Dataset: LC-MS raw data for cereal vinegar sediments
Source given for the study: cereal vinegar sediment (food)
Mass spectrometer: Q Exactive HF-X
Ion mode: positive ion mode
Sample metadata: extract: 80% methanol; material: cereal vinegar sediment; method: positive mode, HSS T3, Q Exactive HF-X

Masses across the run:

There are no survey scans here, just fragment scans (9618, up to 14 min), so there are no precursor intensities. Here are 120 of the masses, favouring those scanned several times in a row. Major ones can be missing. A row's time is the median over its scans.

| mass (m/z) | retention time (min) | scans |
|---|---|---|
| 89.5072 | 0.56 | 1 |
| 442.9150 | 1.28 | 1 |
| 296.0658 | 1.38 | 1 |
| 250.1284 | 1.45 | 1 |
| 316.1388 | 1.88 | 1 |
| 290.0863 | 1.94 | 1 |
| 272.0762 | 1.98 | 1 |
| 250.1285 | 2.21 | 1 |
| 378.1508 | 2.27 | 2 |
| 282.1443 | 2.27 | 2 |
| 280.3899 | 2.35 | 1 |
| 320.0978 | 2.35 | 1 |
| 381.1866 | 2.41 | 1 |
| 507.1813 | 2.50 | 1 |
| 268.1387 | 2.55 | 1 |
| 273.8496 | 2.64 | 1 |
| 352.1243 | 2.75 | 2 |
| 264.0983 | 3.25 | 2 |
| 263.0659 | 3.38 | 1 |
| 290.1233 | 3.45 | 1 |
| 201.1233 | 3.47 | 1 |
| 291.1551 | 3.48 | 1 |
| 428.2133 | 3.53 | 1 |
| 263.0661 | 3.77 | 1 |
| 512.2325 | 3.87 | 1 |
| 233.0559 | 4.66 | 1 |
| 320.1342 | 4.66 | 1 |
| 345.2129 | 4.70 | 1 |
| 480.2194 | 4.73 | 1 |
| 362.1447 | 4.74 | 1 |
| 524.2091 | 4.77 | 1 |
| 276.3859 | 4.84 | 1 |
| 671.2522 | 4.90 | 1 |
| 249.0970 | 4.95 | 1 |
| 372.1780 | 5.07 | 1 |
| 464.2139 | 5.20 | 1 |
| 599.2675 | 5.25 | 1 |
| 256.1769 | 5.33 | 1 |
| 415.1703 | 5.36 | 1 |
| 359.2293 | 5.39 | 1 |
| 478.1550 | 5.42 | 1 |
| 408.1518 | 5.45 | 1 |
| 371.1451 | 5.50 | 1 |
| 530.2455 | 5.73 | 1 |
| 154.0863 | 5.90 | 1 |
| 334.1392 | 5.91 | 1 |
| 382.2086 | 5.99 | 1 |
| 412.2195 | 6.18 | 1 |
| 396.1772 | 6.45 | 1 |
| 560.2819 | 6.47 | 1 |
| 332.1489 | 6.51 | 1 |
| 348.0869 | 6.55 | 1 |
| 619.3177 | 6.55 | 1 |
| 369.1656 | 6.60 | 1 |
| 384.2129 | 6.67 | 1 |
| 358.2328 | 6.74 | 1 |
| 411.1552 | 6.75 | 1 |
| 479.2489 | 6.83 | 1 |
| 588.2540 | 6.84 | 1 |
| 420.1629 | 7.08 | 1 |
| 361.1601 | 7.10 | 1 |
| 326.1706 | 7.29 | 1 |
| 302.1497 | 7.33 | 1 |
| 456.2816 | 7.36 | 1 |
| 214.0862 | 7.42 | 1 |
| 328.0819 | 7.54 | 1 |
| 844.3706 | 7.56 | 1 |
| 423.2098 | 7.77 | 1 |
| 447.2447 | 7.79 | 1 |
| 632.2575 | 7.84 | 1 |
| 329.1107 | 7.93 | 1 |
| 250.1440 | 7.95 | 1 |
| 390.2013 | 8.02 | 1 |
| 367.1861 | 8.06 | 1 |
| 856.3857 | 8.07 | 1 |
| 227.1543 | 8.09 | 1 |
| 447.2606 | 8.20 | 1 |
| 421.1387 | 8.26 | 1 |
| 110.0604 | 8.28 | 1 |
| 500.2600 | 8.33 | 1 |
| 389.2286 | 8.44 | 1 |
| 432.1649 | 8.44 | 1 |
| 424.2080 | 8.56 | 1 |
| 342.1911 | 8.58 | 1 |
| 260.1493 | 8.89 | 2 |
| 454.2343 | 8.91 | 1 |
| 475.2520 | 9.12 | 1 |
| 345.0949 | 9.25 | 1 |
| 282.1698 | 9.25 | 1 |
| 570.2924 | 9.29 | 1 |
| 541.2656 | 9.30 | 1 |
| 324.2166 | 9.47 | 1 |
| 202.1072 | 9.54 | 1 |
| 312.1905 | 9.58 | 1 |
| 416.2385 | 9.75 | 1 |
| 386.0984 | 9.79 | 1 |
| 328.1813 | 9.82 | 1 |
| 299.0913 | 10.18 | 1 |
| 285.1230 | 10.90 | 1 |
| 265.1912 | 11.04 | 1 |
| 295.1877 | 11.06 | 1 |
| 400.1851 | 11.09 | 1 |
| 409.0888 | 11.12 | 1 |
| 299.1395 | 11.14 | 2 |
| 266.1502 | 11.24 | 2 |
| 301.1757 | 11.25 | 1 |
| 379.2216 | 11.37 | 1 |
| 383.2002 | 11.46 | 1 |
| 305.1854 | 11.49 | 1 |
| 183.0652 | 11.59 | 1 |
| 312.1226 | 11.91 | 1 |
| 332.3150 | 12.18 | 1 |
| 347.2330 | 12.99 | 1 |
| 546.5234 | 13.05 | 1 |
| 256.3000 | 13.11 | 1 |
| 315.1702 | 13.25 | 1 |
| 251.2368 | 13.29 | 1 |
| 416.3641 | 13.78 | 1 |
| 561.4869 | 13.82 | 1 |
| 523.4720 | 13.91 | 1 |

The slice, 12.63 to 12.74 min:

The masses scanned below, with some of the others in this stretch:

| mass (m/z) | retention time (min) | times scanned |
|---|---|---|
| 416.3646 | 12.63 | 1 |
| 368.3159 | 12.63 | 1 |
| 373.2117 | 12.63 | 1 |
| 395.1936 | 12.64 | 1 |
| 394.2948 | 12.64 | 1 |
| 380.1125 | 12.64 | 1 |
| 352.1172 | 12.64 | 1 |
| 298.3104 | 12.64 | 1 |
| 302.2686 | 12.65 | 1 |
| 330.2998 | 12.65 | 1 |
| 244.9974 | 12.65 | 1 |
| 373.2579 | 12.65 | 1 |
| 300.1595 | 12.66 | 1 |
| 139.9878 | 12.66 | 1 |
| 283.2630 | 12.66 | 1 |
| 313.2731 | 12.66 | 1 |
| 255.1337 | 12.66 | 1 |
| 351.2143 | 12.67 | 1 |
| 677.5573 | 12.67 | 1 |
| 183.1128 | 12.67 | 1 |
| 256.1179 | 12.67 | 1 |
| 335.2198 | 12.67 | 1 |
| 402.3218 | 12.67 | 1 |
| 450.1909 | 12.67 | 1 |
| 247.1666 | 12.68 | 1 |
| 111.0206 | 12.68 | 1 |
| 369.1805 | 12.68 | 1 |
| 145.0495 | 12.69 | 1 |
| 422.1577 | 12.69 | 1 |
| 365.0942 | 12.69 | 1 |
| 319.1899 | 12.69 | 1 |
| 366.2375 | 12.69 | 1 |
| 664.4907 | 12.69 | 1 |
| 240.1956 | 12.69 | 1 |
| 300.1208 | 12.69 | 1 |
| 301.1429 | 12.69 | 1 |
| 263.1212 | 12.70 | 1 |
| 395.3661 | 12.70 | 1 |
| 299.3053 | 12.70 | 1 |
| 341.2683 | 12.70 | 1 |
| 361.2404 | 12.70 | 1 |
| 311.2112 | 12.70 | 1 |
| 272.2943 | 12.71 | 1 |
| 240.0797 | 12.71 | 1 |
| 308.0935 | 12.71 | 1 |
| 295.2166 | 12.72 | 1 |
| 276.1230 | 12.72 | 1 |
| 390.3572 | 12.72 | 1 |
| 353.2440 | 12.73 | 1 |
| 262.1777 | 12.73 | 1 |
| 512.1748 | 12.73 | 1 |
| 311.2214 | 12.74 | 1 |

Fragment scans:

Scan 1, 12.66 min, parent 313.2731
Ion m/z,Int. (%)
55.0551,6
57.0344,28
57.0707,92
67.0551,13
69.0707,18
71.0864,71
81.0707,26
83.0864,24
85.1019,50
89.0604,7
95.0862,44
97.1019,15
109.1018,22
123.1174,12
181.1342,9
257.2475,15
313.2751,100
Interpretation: The ion is C19H37O3+. Likely class: Glycerolipids.
Peak formulas, by exact mass: 55.0551: C4H7+; 57.0344: C3H5O+; 57.0707: C4H9+; 67.0551: C5H7+; 69.0707: C5H9+; 71.0864: C5H11+; 81.0707: C6H9+; 83.0864: C6H11+; 85.1019: C6H13+; 95.0862: C7H11+; 97.1019: C7H13+; 109.1018: C8H13+; 123.1174: C9H15+ loss of C10H22O3; 313.2751: C19H37O3+ (precursor)

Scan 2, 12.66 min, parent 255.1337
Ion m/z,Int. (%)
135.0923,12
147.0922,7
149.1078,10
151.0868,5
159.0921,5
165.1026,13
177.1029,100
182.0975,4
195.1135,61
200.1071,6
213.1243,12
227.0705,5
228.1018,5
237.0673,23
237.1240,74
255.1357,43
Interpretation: C12H19N2O4+; most likely C12H18N2O4 as [M+H]+. No structure assigned.
Peak formulas, by exact mass: 135.0923: C8H11N2+ loss of C4H8O4; 147.0922: C9H11N2+ loss of C3H8O4; 149.1078: C9H13N2+ loss of C3H6O4; 151.0868: C8H11N2O+ loss of C4H8O3; 159.0921: C10H11N2+; 165.1026: C9H13N2O+ loss of C3H6O3; 177.1029: C10H13N2O+ loss of C2H6O3; 195.1135: C10H15N2O2+ loss of C2H4O2; 213.1243: C10H17N2O3+ loss of C2H2O; 237.1240: C12H17N2O3+ loss of H2O; 255.1357: C12H19N2O4+ (precursor)

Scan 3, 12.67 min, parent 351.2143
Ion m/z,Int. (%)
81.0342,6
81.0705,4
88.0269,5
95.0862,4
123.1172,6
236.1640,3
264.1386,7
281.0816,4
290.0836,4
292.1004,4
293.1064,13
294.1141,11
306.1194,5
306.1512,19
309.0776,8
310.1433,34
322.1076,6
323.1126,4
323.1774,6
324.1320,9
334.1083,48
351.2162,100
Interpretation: Best ion formula, uncertain: C18H32NaO5+. The call may need more than this one scan. Much of the strong signal is not assigned to this ion.

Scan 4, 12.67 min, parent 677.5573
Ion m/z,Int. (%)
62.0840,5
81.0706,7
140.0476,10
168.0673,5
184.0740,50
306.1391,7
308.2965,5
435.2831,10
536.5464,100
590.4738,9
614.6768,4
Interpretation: Fragments with one fitting formula: 81.0706 C6H9+. Tentative formulas, best first: C37H78N2O6P+, score 0.14.

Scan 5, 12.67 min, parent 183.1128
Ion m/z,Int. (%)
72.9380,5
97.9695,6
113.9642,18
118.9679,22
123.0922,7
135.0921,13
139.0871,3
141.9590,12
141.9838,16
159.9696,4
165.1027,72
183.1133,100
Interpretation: Best ion formula, uncertain: C9H15N2O2+.
Peak formulas, by exact mass: 123.0922: C7H11N2+ loss of C2H4O2; 135.0921: C8H11N2+ loss of CH4O2; 139.0871: C7H11N2O+ loss of C2H4O; 165.1027: C9H13N2O+ loss of H2O; 183.1133: C9H15N2O2+ (precursor)

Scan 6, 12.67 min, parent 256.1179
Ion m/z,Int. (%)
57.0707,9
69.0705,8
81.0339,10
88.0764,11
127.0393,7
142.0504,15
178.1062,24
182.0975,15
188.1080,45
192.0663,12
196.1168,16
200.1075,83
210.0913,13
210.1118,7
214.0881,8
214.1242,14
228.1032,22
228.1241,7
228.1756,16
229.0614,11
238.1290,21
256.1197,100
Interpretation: Best ion formula, uncertain: C12H18NO5+. Another ion of the same compound would help confirm this.

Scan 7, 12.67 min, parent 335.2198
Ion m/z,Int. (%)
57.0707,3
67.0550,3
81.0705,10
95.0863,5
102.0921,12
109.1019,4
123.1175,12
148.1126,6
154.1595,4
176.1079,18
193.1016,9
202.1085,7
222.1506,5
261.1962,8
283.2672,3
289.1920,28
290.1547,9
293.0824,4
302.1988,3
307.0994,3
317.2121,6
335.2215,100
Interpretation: Best ion formula, uncertain: C18H32NaO4+. The call may need more than this one scan.

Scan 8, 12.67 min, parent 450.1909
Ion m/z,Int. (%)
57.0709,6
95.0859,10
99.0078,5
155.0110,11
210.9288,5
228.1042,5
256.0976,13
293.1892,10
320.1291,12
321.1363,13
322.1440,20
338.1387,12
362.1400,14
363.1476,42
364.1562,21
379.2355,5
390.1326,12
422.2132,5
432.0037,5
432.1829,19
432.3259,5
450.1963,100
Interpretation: Mass differences fit H2O to 432.1829. Fragments with one fitting formula: 99.0078 C4H3O3+, 95.0859 C7H11+.

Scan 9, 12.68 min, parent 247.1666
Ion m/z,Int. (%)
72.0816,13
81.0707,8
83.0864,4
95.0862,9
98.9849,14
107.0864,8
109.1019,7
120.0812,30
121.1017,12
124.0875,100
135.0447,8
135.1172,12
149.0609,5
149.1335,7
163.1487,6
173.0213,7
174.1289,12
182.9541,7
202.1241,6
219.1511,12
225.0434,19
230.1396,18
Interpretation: Best ion formula, uncertain: C12H19N6+. The call may need more than this one scan.
Peak formulas, by exact mass: 72.0816: C4H10N+ loss of C8H9N5; 81.0707: C6H9+ loss of C6H10N6; 83.0864: C6H11+ loss of C6H8N6; 95.0862: C7H11+ loss of C5H8N6; 107.0864: C8H11+ loss of C4H8N6; 109.1019: C8H13+ loss of C4H6N6; 120.0812: C8H10N+ loss of C4H9N5; 124.0875: C6H10N3+ loss of C6H9N3

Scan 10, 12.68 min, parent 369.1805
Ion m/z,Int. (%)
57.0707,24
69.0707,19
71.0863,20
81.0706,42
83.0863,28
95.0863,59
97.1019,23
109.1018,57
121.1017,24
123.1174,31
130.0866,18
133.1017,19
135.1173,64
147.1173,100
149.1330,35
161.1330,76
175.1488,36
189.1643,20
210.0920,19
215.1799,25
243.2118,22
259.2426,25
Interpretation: Tentative formulas, best first: C21H25N2O4+, score 0.79. The first would be C21H24N2O4 as [M+H]+. Assuming C21H25N2O4+: assigned product ions: 210.0920 C14H12NO+, 189.1643 C14H21+, 175.1488 C13H19+, 161.1330 C12H17+, 149.1330 C11H17+, 147.1173 C11H15+, 135.1173 C10H15+, 133.1017 C10H13+, 130.0866 C6H12NO2+, 123.1174 C9H15+, 121.1017 C9H13+, 109.1018 C8H13+, 97.1019 C7H13+, 95.0863 C7H11+, 83.0863 C6H11+, 81.0706 C6H9+, 71.0863 C5H11+, 69.0707 C5H9+, 57.0707 C4H9+.

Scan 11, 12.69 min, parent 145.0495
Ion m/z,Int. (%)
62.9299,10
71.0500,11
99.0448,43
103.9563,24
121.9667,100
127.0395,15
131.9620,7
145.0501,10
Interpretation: The ion is C6H9O4+. Much of the strong signal is not assigned to this ion.

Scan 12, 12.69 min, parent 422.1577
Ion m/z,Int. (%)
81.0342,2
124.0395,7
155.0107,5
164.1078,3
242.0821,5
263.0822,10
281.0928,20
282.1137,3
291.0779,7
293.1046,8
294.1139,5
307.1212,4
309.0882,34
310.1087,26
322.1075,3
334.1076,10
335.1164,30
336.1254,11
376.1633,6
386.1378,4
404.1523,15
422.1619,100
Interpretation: Mass differences fit 2 H2O to 386.1378. Fragments with one fitting formula: 164.1078 C10H14NO+, 124.0395 C6H6NO2+, 81.0342 C5H5O+.

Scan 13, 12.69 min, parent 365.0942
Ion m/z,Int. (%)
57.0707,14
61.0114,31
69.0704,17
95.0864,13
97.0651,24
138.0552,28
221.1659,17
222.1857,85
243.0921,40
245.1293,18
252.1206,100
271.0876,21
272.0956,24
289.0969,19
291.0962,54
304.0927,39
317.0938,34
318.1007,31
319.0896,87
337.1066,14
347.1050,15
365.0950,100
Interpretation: Mass differences fit CH2O2 to 319.0896, C2H2O3 to 291.0962. Fragments with one fitting formula: 97.0651 C6H9O+, 95.0864 C7H11+, 69.0704 C5H9+, 57.0707 C4H9+.

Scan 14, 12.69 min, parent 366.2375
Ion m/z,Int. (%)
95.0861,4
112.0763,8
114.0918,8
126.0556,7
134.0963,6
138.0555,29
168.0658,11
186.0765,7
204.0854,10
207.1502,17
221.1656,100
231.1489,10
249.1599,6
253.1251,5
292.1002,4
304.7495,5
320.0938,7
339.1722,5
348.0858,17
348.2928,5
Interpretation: Fragments with one fitting formula: 138.0555 C7H8NO2+, 126.0556 C6H8NO2+, 114.0918 C6H12NO+, 112.0763 C6H10NO+.

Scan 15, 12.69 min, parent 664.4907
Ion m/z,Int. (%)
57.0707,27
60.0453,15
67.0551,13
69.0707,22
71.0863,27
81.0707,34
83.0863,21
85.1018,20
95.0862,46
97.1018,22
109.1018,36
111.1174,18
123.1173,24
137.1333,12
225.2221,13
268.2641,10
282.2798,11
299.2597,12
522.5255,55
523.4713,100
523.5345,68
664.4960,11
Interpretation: The ion is C35H71NO8P+. Likely class: Glycerophospholipids.
Peak formulas, by exact mass: 57.0707: C4H9+; 60.0453: C2H6NO+; 67.0551: C5H7+; 69.0707: C5H9+; 71.0863: C5H11+; 81.0707: C6H9+; 83.0863: C6H11+; 85.1018: C6H13+; 95.0862: C7H11+; 97.1018: C7H13+; 109.1018: C8H13+; 111.1174: C8H15+; 123.1173: C9H15+; 137.1333: C10H17+; 225.2221: C15H29O+; 268.2641: C17H34NO+; 282.2798: C18H36NO+; 299.2597: C18H35O3+; 522.5255: C34H68NO2+ loss of CH3O6P; 664.4960: C35H71NO8P+ (precursor)

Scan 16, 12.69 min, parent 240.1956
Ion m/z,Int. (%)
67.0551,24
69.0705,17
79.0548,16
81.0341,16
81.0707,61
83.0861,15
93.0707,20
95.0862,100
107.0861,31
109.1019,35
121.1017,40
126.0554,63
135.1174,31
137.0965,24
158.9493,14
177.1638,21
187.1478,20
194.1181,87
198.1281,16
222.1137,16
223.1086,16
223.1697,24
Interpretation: Best ion formula, uncertain: C14H26NO2+.
Peak formulas, by exact mass: 67.0551: C5H7+ loss of C9H19NO2; 69.0705: C5H9+ loss of C9H17NO2; 79.0548: C6H7+ loss of C8H19NO2; 81.0341: C5H5O+ loss of C9H21NO; 81.0707: C6H9+ loss of C8H17NO2; 83.0861: C6H11+ loss of C8H15NO2; 93.0707: C7H9+ loss of C7H17NO2; 95.0862: C7H11+ loss of C7H15NO2; 107.0861: C8H11+ loss of C6H15NO2; 109.1019: C8H13+ loss of C6H13NO2; 121.1017: C9H13+ loss of C5H13NO2; 135.1174: C10H15+ loss of C4H11NO2; 137.0965: C9H13O+ loss of C5H13NO; 177.1638: C13H21+ loss of CH5NO2; 223.1697: C14H23O2+ loss of NH3

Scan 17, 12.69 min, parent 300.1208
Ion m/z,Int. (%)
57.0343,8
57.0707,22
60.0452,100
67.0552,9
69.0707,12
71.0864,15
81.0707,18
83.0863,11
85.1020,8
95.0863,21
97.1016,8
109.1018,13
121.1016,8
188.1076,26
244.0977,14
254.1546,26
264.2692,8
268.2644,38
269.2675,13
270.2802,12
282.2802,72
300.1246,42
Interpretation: Fragments with one fitting formula: 121.1016 C9H13+, 109.1018 C8H13+, 97.1016 C7H13+, 95.0863 C7H11+, 85.1020 C6H13+, 83.0863 C6H11+, 81.0707 C6H9+, 71.0864 C5H11+, 69.0707 C5H9+, 67.0552 C5H7+, 60.0452 C2H6NO+, 57.0707 C4H9+, 57.0343 C3H5O+.

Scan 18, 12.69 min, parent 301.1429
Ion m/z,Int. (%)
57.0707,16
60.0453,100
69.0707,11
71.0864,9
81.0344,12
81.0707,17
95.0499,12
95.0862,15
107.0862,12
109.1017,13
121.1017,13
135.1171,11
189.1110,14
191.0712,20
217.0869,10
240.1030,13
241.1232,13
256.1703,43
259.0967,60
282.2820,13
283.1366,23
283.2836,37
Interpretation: Mass differences fit C3H6 to 259.0967, C2H4O2 to 241.1232. Fragments with one fitting formula: 135.1171 C10H15+, 121.1017 C9H13+, 109.1017 C8H13+, 107.0862 C8H11+, 95.0862 C7H11+, 95.0499 C6H7O+, 81.0707 C6H9+, 81.0344 C5H5O+, 71.0864 C5H11+, 69.0707 C5H9+, 60.0453 C2H6NO+, 57.0707 C4H9+.

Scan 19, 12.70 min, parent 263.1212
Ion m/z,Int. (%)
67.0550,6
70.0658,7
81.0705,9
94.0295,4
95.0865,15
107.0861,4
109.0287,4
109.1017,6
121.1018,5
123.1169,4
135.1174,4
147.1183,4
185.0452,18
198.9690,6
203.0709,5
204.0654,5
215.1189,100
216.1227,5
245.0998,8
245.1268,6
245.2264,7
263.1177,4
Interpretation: Best ion formula, uncertain: C14H19N2OS+.
Peak formulas, by exact mass: 67.0550: C5H7+ loss of C9H12N2OS; 70.0658: C4H8N+ loss of C10H11NOS; 81.0705: C6H9+ loss of C8H10N2OS; 94.0295: C5H4NO+ loss of C9H15NS; 95.0865: C7H11+ loss of C7H8N2OS; 107.0861: C8H11+ loss of C6H8N2OS; 109.1017: C8H13+ loss of C6H6N2OS; 121.1018: C9H13+ loss of C5H6N2OS; 123.1169: C9H15+ loss of C5H4N2OS; 135.1174: C10H15+ loss of C4H4N2OS; 147.1183: C11H15+ loss of C3H4N2OS; 215.1189: C13H15N2O+ loss of CH4S

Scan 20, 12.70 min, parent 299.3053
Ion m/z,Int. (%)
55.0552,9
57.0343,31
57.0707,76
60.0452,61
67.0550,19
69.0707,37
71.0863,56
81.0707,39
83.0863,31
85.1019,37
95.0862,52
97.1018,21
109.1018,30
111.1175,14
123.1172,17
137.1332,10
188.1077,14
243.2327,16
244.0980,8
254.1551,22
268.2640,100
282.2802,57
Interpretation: C18H39N2O+; most likely C18H38N2O as [M+H]+. No structure assigned.
Peak formulas, by exact mass: 55.0552: C4H7+; 57.0343: C3H5O+; 57.0707: C4H9+; 60.0452: C2H6NO+; 67.0550: C5H7+; 69.0707: C5H9+; 71.0863: C5H11+; 81.0707: C6H9+; 83.0863: C6H11+; 85.1019: C6H13+; 95.0862: C7H11+; 97.1018: C7H13+; 109.1018: C8H13+; 111.1175: C8H15+ loss of C10H24N2O; 123.1172: C9H15+; 137.1332: C10H17+; 268.2640: C17H34NO+ loss of CH5N; 282.2802: C18H36NO+ loss of NH3

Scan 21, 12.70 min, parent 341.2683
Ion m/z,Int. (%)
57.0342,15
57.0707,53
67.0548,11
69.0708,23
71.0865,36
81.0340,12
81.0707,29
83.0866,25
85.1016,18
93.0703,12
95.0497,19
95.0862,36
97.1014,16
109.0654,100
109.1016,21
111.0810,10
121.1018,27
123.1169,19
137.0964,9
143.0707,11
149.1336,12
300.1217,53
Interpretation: The ion is C20H37O4+.
Peak formulas, by exact mass: 57.0342: C3H5O+; 57.0707: C4H9+; 67.0548: C5H7+; 69.0708: C5H9+; 71.0865: C5H11+; 81.0340: C5H5O+; 81.0707: C6H9+; 83.0866: C6H11+; 85.1016: C6H13+; 93.0703: C7H9+; 95.0497: C6H7O+; 95.0862: C7H11+; 97.1014: C7H13+; 109.0654: C7H9O+; 109.1016: C8H13+; 111.0810: C7H11O+; 121.1018: C9H13+; 123.1169: C9H15+; 137.0964: C9H13O+; 143.0707: C7H11O3+ loss of C13H26O; 149.1336: C11H17+ loss of C9H20O4

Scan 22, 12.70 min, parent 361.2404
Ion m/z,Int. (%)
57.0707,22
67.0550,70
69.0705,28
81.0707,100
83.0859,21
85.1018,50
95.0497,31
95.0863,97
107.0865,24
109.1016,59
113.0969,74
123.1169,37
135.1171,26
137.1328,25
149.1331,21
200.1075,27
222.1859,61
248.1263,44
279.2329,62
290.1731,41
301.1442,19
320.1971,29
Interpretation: Fragments with one fitting formula: 149.1331 C11H17+, 137.1328 C10H17+, 135.1171 C10H15+, 123.1169 C9H15+, 113.0969 C7H13O+, 109.1016 C8H13+, 107.0865 C8H11+, 95.0863 C7H11+, 95.0497 C6H7O+, 85.1018 C6H13+, 83.0859 C6H11+, 81.0707 C6H9+, 69.0705 C5H9+, 67.0550 C5H7+, 57.0707 C4H9+. Tentative formulas, best first: C19H37O4S+, score 0.21.

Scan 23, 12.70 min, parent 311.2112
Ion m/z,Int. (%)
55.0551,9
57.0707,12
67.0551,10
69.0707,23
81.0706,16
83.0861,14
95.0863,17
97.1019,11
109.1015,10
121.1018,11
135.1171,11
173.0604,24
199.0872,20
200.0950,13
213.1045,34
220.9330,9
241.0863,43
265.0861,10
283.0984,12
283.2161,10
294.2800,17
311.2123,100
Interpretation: Fragments with one fitting formula: 135.1171 C10H15+, 121.1018 C9H13+, 109.1015 C8H13+, 97.1019 C7H13+, 95.0863 C7H11+, 83.0861 C6H11+, 81.0706 C6H9+, 69.0707 C5H9+, 67.0551 C5H7+, 57.0707 C4H9+, 55.0551 C4H7+.

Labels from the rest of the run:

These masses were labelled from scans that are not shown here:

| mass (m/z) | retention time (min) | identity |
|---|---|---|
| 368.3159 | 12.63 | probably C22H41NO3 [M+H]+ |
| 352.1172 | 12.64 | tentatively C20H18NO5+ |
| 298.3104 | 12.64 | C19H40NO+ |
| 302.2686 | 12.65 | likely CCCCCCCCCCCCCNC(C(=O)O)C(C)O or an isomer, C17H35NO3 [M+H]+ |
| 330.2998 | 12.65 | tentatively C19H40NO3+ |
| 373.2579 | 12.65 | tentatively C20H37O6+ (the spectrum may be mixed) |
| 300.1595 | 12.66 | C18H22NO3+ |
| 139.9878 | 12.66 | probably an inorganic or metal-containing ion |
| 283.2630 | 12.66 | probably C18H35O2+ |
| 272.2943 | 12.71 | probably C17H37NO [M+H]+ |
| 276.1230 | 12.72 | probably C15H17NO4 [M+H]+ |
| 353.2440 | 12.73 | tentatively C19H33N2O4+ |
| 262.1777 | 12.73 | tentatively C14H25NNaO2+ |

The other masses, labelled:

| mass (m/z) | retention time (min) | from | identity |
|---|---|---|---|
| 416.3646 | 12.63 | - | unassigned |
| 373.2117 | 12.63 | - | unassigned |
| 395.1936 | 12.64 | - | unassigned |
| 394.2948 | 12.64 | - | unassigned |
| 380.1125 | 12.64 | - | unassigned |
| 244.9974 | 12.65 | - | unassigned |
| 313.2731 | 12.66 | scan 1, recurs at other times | C19H37O3+ (perhaps background, or a peak's tail) |
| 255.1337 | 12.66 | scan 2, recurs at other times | probably C12H18N2O4 [M+H]+ (perhaps background, or a peak's tail) |
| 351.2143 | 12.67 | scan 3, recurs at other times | tentatively C18H32NaO5+ (the spectrum may be mixed) (perhaps background, or a peak's tail) |
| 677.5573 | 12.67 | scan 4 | unassigned |
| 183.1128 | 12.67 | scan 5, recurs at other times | tentatively C9H15N2O2+ (perhaps background, or a peak's tail) |
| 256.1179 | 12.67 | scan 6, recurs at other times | tentatively C12H18NO5+ (perhaps background, or a peak's tail) |
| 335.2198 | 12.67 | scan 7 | tentatively C18H32NaO4+ |
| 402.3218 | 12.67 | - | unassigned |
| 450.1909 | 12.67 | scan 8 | unassigned |
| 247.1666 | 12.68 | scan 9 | tentatively C12H19N6+ |
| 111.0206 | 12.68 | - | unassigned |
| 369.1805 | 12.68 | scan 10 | unassigned |
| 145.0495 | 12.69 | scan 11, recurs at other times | probably C6H9O4+ (the spectrum may be mixed) (perhaps background, or a peak's tail) |
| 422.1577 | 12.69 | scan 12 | unassigned |
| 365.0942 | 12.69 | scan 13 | unassigned |
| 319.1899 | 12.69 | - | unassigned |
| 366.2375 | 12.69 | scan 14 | unassigned |
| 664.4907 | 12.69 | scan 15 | C35H71NO8P+ |
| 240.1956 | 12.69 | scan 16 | tentatively C14H26NO2+ |
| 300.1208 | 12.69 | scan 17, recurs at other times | unassigned (perhaps background, or a peak's tail) |
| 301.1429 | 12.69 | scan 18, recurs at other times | unassigned (perhaps background, or a peak's tail) |
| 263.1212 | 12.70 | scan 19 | tentatively C14H19N2OS+ |
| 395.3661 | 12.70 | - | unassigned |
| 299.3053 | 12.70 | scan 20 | probably C18H38N2O [M+H]+ |
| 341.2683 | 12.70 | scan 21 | C20H37O4+ |
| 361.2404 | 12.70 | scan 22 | unassigned |
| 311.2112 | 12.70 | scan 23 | unassigned |
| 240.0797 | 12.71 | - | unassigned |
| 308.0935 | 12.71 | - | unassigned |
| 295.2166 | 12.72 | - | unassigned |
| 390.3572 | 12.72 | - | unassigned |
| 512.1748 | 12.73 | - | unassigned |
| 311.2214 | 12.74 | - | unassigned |